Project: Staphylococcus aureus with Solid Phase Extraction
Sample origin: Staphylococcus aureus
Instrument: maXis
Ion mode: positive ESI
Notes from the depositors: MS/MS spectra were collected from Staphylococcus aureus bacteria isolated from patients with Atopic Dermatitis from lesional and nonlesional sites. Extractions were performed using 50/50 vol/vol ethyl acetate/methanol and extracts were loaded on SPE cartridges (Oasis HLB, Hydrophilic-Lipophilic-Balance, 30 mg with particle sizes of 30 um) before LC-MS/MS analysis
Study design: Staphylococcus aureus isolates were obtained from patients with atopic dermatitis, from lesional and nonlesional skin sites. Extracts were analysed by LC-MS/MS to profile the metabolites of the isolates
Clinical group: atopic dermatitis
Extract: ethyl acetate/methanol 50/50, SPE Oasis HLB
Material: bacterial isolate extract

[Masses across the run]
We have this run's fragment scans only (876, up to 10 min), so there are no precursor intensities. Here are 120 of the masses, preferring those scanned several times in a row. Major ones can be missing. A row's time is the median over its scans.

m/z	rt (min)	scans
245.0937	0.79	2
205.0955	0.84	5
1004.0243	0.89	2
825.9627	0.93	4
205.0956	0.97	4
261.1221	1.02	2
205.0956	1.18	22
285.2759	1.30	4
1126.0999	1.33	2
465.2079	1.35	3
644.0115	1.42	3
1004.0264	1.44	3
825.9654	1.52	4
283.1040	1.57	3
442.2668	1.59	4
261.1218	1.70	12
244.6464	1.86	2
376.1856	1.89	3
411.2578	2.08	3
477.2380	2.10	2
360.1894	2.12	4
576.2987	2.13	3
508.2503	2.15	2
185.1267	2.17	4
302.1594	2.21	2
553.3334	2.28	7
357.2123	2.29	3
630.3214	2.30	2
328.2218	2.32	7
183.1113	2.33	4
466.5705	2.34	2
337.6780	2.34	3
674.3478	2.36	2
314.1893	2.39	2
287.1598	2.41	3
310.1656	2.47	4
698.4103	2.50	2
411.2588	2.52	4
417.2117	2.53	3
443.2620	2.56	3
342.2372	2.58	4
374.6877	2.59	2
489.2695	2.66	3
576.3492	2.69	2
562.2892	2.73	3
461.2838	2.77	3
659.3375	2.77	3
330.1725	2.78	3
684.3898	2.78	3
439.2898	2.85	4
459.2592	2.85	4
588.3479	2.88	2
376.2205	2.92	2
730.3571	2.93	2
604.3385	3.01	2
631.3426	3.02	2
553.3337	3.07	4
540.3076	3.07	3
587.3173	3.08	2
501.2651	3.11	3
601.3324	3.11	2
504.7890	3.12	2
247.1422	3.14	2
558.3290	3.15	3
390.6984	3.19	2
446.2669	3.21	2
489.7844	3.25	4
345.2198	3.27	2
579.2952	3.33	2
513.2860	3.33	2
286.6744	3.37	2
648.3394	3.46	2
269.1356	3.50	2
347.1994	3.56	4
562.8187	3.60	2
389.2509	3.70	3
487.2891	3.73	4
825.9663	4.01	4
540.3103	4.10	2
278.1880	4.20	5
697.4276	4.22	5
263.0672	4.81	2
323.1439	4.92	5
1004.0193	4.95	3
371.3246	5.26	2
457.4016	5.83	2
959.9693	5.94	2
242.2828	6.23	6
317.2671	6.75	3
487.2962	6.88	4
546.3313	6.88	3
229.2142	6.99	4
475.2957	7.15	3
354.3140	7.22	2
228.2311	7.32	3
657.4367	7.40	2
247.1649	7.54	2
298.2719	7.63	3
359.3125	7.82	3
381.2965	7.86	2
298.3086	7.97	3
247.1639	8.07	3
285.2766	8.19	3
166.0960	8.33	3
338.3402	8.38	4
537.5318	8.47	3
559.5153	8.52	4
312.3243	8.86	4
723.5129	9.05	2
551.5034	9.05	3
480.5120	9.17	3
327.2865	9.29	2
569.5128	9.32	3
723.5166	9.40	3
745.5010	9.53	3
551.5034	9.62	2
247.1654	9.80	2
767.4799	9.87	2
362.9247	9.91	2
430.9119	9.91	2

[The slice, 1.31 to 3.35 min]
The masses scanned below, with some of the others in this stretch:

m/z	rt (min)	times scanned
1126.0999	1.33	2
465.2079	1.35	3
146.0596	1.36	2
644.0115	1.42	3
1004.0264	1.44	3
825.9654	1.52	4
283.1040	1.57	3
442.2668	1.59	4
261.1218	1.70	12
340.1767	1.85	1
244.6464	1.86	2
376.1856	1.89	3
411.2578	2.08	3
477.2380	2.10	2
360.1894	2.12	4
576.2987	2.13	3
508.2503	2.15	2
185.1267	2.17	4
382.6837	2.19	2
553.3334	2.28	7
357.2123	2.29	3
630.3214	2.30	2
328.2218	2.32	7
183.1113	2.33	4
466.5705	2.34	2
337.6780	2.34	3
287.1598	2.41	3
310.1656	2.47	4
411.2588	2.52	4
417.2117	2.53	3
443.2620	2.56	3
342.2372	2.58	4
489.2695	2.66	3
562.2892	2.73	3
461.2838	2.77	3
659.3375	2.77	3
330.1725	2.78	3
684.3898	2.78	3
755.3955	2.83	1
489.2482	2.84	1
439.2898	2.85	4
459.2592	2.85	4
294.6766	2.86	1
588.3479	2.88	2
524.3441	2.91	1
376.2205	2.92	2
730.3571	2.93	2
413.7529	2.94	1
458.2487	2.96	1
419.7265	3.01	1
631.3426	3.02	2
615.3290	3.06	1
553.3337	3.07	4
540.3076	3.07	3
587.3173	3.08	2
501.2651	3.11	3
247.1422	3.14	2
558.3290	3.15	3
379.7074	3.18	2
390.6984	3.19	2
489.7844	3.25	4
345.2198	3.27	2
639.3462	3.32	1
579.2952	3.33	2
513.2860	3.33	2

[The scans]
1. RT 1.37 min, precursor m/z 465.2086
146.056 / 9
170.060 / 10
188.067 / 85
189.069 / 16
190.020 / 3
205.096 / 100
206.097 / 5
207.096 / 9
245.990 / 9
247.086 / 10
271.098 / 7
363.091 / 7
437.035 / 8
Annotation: Tentative composition C25H29N4O5+.
Peak assignments:
146.056 C4H8N3O3+
170.060 C11H8NO+
188.067 C6H10N3O4+
205.096 C11H13N2O2+
207.096 C7H15N2O5+
247.086 C16H11N2O+
Chance of each structure for C25H28N4O5 [M+H]+:
0.15 O=C(O)C(Cc1c[nH]c2ccccc12)NC(=O)C(Cc1ccc(O)cc1)NC(=O)C1CCCN1
0.04 O=C(O)C(Cc1c[nH]c2ccccc12)NC(=O)C(Cc1ccccc1)NC(=O)C1CC(O)CN1 (in silico)
0.81 something else

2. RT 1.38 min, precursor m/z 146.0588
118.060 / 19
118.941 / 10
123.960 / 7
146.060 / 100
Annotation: Tentative composition C9H8NO+. May be an in-source fragment.

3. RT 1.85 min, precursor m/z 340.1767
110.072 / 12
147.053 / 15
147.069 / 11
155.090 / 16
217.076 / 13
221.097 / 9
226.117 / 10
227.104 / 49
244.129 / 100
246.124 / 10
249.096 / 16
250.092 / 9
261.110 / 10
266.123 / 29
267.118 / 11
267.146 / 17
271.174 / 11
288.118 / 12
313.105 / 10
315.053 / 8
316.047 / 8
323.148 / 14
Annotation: [M+H]+ of C18H21N5O2; best candidate, uncertain: Alogliptin, Cn1c(=O)cc(N2CCCC(N)C2)n(Cc2ccccc2C#N)c1=O.
Peak assignments:
217.076 C15H9N2+
246.124 C13H16N3O2+ (loss of C5H6N2)
261.110 C16H13N4+
267.146 C17H19N2O+ (loss of CH3N3O)
323.148 C18H19N4O2+ (loss of NH3)
Chance of each structure for C18H21N5O2 [M+H]+:
0.61 Alogliptin, Cn1c(=O)cc(N2CCCC(N)C2)n(Cc2ccccc2C#N)c1=O
0.39 something else

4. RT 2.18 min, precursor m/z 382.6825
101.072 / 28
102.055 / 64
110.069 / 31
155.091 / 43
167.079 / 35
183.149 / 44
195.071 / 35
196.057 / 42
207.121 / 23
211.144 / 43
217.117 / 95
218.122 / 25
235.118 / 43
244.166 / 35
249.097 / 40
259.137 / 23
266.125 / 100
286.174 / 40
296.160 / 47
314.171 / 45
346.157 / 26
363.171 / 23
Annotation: Small ions: 102.055 C4H8NO2+, 101.072 C4H9N2O+. Formula: undetermined. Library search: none.

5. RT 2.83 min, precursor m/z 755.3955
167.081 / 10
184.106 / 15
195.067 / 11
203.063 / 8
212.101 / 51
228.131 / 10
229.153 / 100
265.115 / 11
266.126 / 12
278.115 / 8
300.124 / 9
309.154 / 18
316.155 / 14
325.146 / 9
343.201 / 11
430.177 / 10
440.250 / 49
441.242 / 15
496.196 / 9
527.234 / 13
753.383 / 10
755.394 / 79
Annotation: C33H55N8O12+; most likely C33H54N8O12 as [M+H]+. No structure assigned. A better scan would help confirm this.
Peak assignments:
167.081 C8H11N2O2+
184.106 C8H14N3O2+
195.067 C11H7N4+
755.394 C33H55N8O12+ precursor

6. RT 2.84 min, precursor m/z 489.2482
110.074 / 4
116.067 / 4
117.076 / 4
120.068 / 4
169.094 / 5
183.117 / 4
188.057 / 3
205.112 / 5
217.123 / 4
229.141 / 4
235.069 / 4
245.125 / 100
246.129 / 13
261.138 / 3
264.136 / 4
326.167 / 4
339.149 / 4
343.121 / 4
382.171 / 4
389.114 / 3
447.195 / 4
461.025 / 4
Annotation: Tentative composition C28H33N4O4+.
Peak assignments:
235.069 C11H11N2O4+
339.149 C23H19N2O+

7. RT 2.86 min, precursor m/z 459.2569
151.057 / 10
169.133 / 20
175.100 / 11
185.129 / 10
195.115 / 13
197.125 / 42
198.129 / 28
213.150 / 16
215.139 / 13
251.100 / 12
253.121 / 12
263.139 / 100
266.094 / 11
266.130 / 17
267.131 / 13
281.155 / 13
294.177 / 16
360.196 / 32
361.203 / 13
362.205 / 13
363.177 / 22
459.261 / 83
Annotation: Tentative composition C24H35N4O5+. A better scan would help confirm this.
Peak assignments:
169.133 C9H17N2O+
185.129 C9H17N2O2+
195.115 C15H15+
197.125 C5H17N4O4+
198.129 C14H16N+
215.139 C10H19N2O3+
251.100 C12H15N2O4+
253.121 C17H17O2+
263.139 C14H19N2O3+
266.130 C16H16N3O+
267.131 C13H19N2O4+
281.155 C19H21O2+
294.177 C15H24N3O3+
362.205 C19H28N3O4+ (loss of C5H7NO)
459.261 C24H35N4O5+ precursor
Chance of each structure for C24H34N4O5 [M+H]+:
0.06 CC(C)C(N)C(=O)N1CCCC1C(=O)N1CCCC1C(=O)NC(Cc1ccccc1)C(=O)O (in silico)
0.04 CC(C)C(N)C(=O)N1CCCC1C(=O)NC(Cc1ccccc1)C(=O)N1CCCC1C(=O)O (in silico)
0.90 something else

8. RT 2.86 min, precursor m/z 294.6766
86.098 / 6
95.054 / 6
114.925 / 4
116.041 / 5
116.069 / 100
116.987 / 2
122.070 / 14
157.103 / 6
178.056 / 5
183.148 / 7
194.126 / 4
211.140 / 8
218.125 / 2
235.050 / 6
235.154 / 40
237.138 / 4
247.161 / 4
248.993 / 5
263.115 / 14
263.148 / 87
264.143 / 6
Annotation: Small ions: 86.098 C5H12N+. Formula: undetermined. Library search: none.

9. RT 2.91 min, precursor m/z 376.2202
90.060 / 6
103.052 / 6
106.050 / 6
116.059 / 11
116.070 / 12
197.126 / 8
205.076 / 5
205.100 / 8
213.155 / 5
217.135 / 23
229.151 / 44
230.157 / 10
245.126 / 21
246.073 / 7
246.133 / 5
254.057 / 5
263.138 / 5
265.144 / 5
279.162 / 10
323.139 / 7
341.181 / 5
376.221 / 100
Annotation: Tentative composition C20H30N3O4+.
Peak assignments:
103.052 C3H7N2O2+
106.050 C3H8NO3+
116.070 C5H10NO2+
197.126 C10H17N2O2+
205.076 C14H9N2+
205.100 C16H13+
217.135 C13H17N2O+
245.126 C14H17N2O2+
246.073 C13H12NO4+
263.138 C14H19N2O3+
265.144 C15H21O4+
341.181 C20H25N2O3+ (loss of H2O + NH3)
376.221 C20H30N3O4+ precursor
Chance of each structure for C20H29N3O4 [M+H]+:
0.38 Phe-Pro-Ile, CCC(C)C(NC(=O)C1CCCN1C(=O)C(N)Cc1ccccc1)C(=O)O
0.07 CC(C)C(NC(=O)C1CCN(C(=O)C(N)Cc2ccccc2)CC1)C(=O)O
0.55 something else

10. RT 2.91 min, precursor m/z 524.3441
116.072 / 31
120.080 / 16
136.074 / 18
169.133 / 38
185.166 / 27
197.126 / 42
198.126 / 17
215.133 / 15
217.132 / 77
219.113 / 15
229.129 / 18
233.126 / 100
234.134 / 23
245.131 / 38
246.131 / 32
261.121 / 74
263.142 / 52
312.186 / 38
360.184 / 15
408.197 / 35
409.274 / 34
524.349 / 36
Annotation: Tentative composition C26H46N5O6+.
Peak assignments:
120.080 C8H10N+
136.074 C8H10NO+
169.133 C9H17N2O+
185.166 C10H21N2O+
198.126 C14H16N+
217.132 C13H17N2O+
219.113 C12H15N2O2+
229.129 C9H17N4O3+
245.131 C19H17+
246.131 C11H20NO5+
263.142 C19H19O+
312.186 C10H26N5O6+
360.184 C14H26N5O6+

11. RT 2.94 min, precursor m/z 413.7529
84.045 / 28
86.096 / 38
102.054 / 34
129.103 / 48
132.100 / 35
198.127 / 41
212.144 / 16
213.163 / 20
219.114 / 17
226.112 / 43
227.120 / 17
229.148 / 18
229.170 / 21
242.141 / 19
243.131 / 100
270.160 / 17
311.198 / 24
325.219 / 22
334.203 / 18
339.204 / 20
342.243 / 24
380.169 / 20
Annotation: Small ions: 129.103 C6H13N2O+, 102.054 C4H8NO2+, 86.096 C5H12N+, 84.045 C4H6NO+. Commonly read as 86.096 (leucine or isoleucine immonium), 84.045 (glutamate or glutamine fragment), though other structures fit. Formula: undetermined. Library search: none.

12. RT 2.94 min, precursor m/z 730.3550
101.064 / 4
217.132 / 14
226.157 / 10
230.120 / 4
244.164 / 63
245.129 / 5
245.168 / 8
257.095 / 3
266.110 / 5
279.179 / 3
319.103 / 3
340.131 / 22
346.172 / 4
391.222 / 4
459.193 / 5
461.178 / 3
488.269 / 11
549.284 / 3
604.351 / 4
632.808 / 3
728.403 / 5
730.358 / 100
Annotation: C35H52N7O8S+; most likely C35H51N7O8S as [M+H]+. No structure assigned. Class: Polypeptides. A better scan would help confirm this.
Peak assignments:
217.132 C13H17N2O+
226.157 C16H20N+
244.164 C11H22N3O3+
730.358 C35H52N7O8S+ precursor
Chance of each structure for C35H51N7O8S [M+H]+:
0.20 CSCCC(NC(=O)C1CCC(=O)N1)C(=O)N1CCCC1C(=O)NC(Cc1ccccc1)C(=O)N1CCCC1C(=O)NC(CCCCN)C(=O)O (in silico)
0.80 something else

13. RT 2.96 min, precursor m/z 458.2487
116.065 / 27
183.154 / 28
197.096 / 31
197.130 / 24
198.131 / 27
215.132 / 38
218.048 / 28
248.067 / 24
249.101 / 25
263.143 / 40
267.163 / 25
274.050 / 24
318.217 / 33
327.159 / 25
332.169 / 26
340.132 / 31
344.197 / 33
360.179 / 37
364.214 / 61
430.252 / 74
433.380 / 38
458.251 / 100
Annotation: Neutral losses: CO to 430.252. Formula: undetermined. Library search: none.

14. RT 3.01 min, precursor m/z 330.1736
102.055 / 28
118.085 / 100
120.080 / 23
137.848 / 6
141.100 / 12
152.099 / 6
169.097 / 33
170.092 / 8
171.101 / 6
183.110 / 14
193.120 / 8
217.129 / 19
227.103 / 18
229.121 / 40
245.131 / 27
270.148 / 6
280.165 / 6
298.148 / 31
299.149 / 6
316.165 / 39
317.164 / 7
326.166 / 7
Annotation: Neutral losses: CH4O to 298.148. Small ions: 118.085 C5H12NO2+, 102.055 C4H8NO2+. Formula: undetermined. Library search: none.

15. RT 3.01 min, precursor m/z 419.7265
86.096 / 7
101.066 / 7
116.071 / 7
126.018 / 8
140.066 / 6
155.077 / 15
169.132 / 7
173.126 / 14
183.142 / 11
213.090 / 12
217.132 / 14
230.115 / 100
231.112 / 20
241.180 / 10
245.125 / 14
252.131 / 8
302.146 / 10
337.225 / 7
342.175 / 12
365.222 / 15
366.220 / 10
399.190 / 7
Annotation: Small ions: 116.071 C5H10NO2+, 86.096 C5H12N+. Formula: undetermined. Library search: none.

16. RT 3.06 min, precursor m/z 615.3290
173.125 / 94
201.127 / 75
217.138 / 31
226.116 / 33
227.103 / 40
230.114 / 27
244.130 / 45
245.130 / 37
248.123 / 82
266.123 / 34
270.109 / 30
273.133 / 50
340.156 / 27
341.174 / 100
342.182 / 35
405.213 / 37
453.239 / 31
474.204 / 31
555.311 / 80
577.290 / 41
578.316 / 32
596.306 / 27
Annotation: Neutral losses: C2H4O2 to 555.311. Formula: undetermined. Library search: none.

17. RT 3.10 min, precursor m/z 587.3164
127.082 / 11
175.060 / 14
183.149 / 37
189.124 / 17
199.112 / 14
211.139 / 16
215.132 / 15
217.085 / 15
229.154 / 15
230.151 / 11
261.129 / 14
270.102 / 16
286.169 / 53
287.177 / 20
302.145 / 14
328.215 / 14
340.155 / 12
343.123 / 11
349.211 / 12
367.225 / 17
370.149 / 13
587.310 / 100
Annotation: C29H43N6O7+; most likely C29H42N6O7 as [M+H]+. No structure assigned. A better scan would help confirm this.
Peak assignments:
183.149 C10H19N2O+
189.124 C8H17N2O3+
211.139 C6H19N4O4+
229.154 C11H21N2O3+
286.169 C8H24N5O6+
302.145 C11H20N5O5+
340.155 C20H22NO4+
343.123 C13H19N4O7+
370.149 C18H20N5O4+
587.310 C29H43N6O7+ precursor
Chance of each structure for C29H42N6O7 [M+H]+:
0.09 CC(C)CC(NC(=O)C1CCCN1C(=O)C(Cc1ccccc1)NC(=O)C1CCCN1C(=O)CN)C(=O)NCC(=O)O (in silico)
0.04 CCC(C)C(NC(=O)C1CCCN1C(=O)C(Cc1ccccc1)NC(=O)C1CCCN1C(=O)CN)C(=O)NCC(=O)O (in silico)
0.87 something else

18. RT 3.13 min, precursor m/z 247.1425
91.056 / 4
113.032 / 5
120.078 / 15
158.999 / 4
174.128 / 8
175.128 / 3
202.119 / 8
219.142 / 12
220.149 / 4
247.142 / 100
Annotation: Composition C14H19N2O2+; not identified further. A better scan would help confirm this.

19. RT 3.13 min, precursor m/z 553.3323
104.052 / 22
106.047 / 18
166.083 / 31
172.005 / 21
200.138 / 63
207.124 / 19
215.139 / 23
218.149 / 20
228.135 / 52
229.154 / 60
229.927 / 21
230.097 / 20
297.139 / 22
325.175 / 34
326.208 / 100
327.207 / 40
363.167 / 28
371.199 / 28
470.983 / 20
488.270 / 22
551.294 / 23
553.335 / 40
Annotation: Tentatively CCC(C)C(NC(=O)C(N)CC(N)=O)C(=O)N1CCCC1C(=O)N1CCCC1C(=O)NC(CC(C)C)C(=O)O or a related isomer (C26H44N6O7, [M+H]+). Class: Polypeptides. A better scan would help confirm this.
Peak assignments:
200.138 C9H18N3O2+
215.139 C10H19N2O3+
218.149 C9H20N3O3+
229.154 C11H21N2O3+
325.175 C16H25N2O5+
363.167 C17H23N4O5+
371.199 C15H27N6O5+
553.335 C26H45N6O7+ precursor
Chance of each structure for C26H44N6O7 [M+H]+:
0.32 CCC(C)C(NC(=O)C(N)CC(N)=O)C(=O)N1CCCC1C(=O)N1CCCC1C(=O)NC(CC(C)C)C(=O)O
0.05 CCC(C)C(NC(=O)C1CCCN1C(=O)C1CCCN1C(=O)C(NC(=O)C(N)CC(N)=O)C(C)CC)C(=O)O (in silico)
0.03 CC(C)CC(NC(=O)C1CCCN1C(=O)C1CCCN1C(=O)C(NC(=O)C(N)CCC(N)=O)C(C)C)C(=O)O (in silico)
0.60 something else

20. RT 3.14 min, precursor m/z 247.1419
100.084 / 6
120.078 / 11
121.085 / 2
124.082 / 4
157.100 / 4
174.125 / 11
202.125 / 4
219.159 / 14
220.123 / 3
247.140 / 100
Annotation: Composition C14H19N2O2+; not identified further. A better scan would help confirm this.

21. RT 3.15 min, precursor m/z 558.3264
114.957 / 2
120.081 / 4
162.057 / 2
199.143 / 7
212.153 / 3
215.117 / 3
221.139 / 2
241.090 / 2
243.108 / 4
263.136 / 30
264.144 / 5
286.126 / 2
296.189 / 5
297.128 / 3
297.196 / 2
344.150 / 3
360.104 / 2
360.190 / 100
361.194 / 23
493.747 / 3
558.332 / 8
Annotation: Tentatively CC(C)C(N)C(=O)NC(C(=O)N1CCCC1C(=O)N1CCCC1C(=O)NC(Cc1ccccc1)C(=O)O)C(C)C or a related isomer (C29H43N5O6, [M+H]+). Class: Polypeptides.
Peak assignments:
199.143 C10H19N2O2+
558.332 C29H44N5O6+ precursor

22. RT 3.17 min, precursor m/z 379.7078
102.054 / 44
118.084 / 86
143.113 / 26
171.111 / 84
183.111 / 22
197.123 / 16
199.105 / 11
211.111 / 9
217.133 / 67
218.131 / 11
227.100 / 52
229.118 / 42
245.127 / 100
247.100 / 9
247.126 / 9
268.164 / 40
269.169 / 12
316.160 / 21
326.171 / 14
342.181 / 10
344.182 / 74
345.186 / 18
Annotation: Small ions: 118.084 C5H12NO2+, 102.054 C4H8NO2+. Formula: undetermined. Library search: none.

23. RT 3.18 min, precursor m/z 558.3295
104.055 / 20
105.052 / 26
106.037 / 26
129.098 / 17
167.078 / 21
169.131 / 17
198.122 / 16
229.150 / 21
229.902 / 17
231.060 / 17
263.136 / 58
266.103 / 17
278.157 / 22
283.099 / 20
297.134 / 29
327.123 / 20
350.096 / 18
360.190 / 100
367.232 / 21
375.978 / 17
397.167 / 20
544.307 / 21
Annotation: Tentatively CC(C)C(N)C(=O)NC(C(=O)N1CCCC1C(=O)N1CCCC1C(=O)NC(Cc1ccccc1)C(=O)O)C(C)C or a related isomer (C29H43N5O6, [M+H]+). Class: Polypeptides. A better scan would help confirm this.
Peak assignments:
198.122 C9H16N3O2+
231.060 C8H11N2O6+
278.157 C12H24NO6+
283.099 C18H11N4+
327.123 C19H19O5+
367.232 C18H31N4O4+
397.167 C23H25O6+
544.307 C28H42N5O6+ (loss of CH2)

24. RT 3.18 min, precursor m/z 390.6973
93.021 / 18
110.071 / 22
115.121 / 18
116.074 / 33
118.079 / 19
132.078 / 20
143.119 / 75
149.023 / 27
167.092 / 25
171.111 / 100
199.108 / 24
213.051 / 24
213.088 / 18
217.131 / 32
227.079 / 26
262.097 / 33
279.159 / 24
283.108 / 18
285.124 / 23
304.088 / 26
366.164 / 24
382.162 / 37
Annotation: Small ions: 143.119 C7H15N2O+, 115.121 C6H15N2+. Formula: undetermined. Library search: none.

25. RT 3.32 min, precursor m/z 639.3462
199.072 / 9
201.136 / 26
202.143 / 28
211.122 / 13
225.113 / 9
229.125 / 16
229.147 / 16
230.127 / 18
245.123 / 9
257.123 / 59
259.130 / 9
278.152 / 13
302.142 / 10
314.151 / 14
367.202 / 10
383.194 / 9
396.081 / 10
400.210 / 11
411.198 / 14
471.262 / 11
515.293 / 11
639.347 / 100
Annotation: Formula: undetermined. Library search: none.

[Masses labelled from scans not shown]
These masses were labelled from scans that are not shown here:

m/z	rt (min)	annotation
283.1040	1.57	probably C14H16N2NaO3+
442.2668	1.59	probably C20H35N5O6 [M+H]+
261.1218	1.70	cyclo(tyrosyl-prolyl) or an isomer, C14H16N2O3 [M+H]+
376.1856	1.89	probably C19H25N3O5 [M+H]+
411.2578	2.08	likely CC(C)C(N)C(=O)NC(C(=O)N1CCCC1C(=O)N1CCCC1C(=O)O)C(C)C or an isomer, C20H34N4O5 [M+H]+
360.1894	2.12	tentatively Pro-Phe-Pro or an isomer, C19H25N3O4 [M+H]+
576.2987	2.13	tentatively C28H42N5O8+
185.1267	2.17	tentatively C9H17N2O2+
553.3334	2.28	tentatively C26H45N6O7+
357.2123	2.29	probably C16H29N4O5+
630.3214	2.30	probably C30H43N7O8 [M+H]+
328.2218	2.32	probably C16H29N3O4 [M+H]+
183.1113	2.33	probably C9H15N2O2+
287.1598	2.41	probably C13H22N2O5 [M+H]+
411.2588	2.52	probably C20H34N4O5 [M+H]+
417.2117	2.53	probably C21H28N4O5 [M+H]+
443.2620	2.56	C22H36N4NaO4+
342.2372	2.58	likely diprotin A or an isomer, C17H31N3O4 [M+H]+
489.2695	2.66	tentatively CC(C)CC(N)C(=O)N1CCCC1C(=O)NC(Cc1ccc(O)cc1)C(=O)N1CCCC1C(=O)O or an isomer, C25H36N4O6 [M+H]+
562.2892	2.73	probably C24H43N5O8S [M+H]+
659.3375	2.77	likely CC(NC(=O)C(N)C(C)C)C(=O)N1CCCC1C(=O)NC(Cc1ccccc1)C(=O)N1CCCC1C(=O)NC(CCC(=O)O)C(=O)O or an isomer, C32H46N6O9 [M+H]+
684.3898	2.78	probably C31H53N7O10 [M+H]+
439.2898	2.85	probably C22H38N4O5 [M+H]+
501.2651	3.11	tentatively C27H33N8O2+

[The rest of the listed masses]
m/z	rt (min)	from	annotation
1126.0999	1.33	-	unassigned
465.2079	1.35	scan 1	tentatively C25H29N4O5+
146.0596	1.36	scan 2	tentatively C9H8NO+
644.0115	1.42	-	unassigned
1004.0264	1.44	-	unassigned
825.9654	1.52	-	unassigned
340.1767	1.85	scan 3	tentatively Alogliptin, C18H21N5O2 [M+H]+
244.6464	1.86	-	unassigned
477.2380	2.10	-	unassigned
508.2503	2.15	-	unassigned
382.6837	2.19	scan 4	unassigned
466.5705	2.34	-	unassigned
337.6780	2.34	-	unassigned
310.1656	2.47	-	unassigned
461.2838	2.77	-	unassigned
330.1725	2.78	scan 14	unassigned
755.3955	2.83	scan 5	probably C33H54N8O12 [M+H]+
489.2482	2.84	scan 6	tentatively C28H33N4O4+
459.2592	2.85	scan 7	tentatively C24H35N4O5+
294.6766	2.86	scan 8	unassigned
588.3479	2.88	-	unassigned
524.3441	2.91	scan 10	tentatively C26H46N5O6+
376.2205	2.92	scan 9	tentatively C20H30N3O4+
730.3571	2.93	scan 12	probably C35H51N7O8S [M+H]+
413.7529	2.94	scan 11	unassigned
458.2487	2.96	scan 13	unassigned
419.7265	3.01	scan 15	unassigned
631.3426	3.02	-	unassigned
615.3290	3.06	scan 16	unassigned
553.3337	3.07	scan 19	tentatively CCC(C)C(NC(=O)C(N)CC(N)=O)C(=O)N1CCCC1C(=O)N1CCCC1C(=O)NC(CC(C)C)C(=O)O or an isomer, C26H44N6O7 [M+H]+
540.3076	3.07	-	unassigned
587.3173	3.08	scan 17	probably C29H42N6O7 [M+H]+
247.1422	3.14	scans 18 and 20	probably C14H19N2O2+
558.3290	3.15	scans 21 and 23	tentatively CC(C)C(N)C(=O)NC(C(=O)N1CCCC1C(=O)N1CCCC1C(=O)NC(Cc1ccccc1)C(=O)O)C(C)C or an isomer, C29H43N5O6 [M+H]+
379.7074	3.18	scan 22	unassigned
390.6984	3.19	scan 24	unassigned
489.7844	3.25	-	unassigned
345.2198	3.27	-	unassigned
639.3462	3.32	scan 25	unassigned
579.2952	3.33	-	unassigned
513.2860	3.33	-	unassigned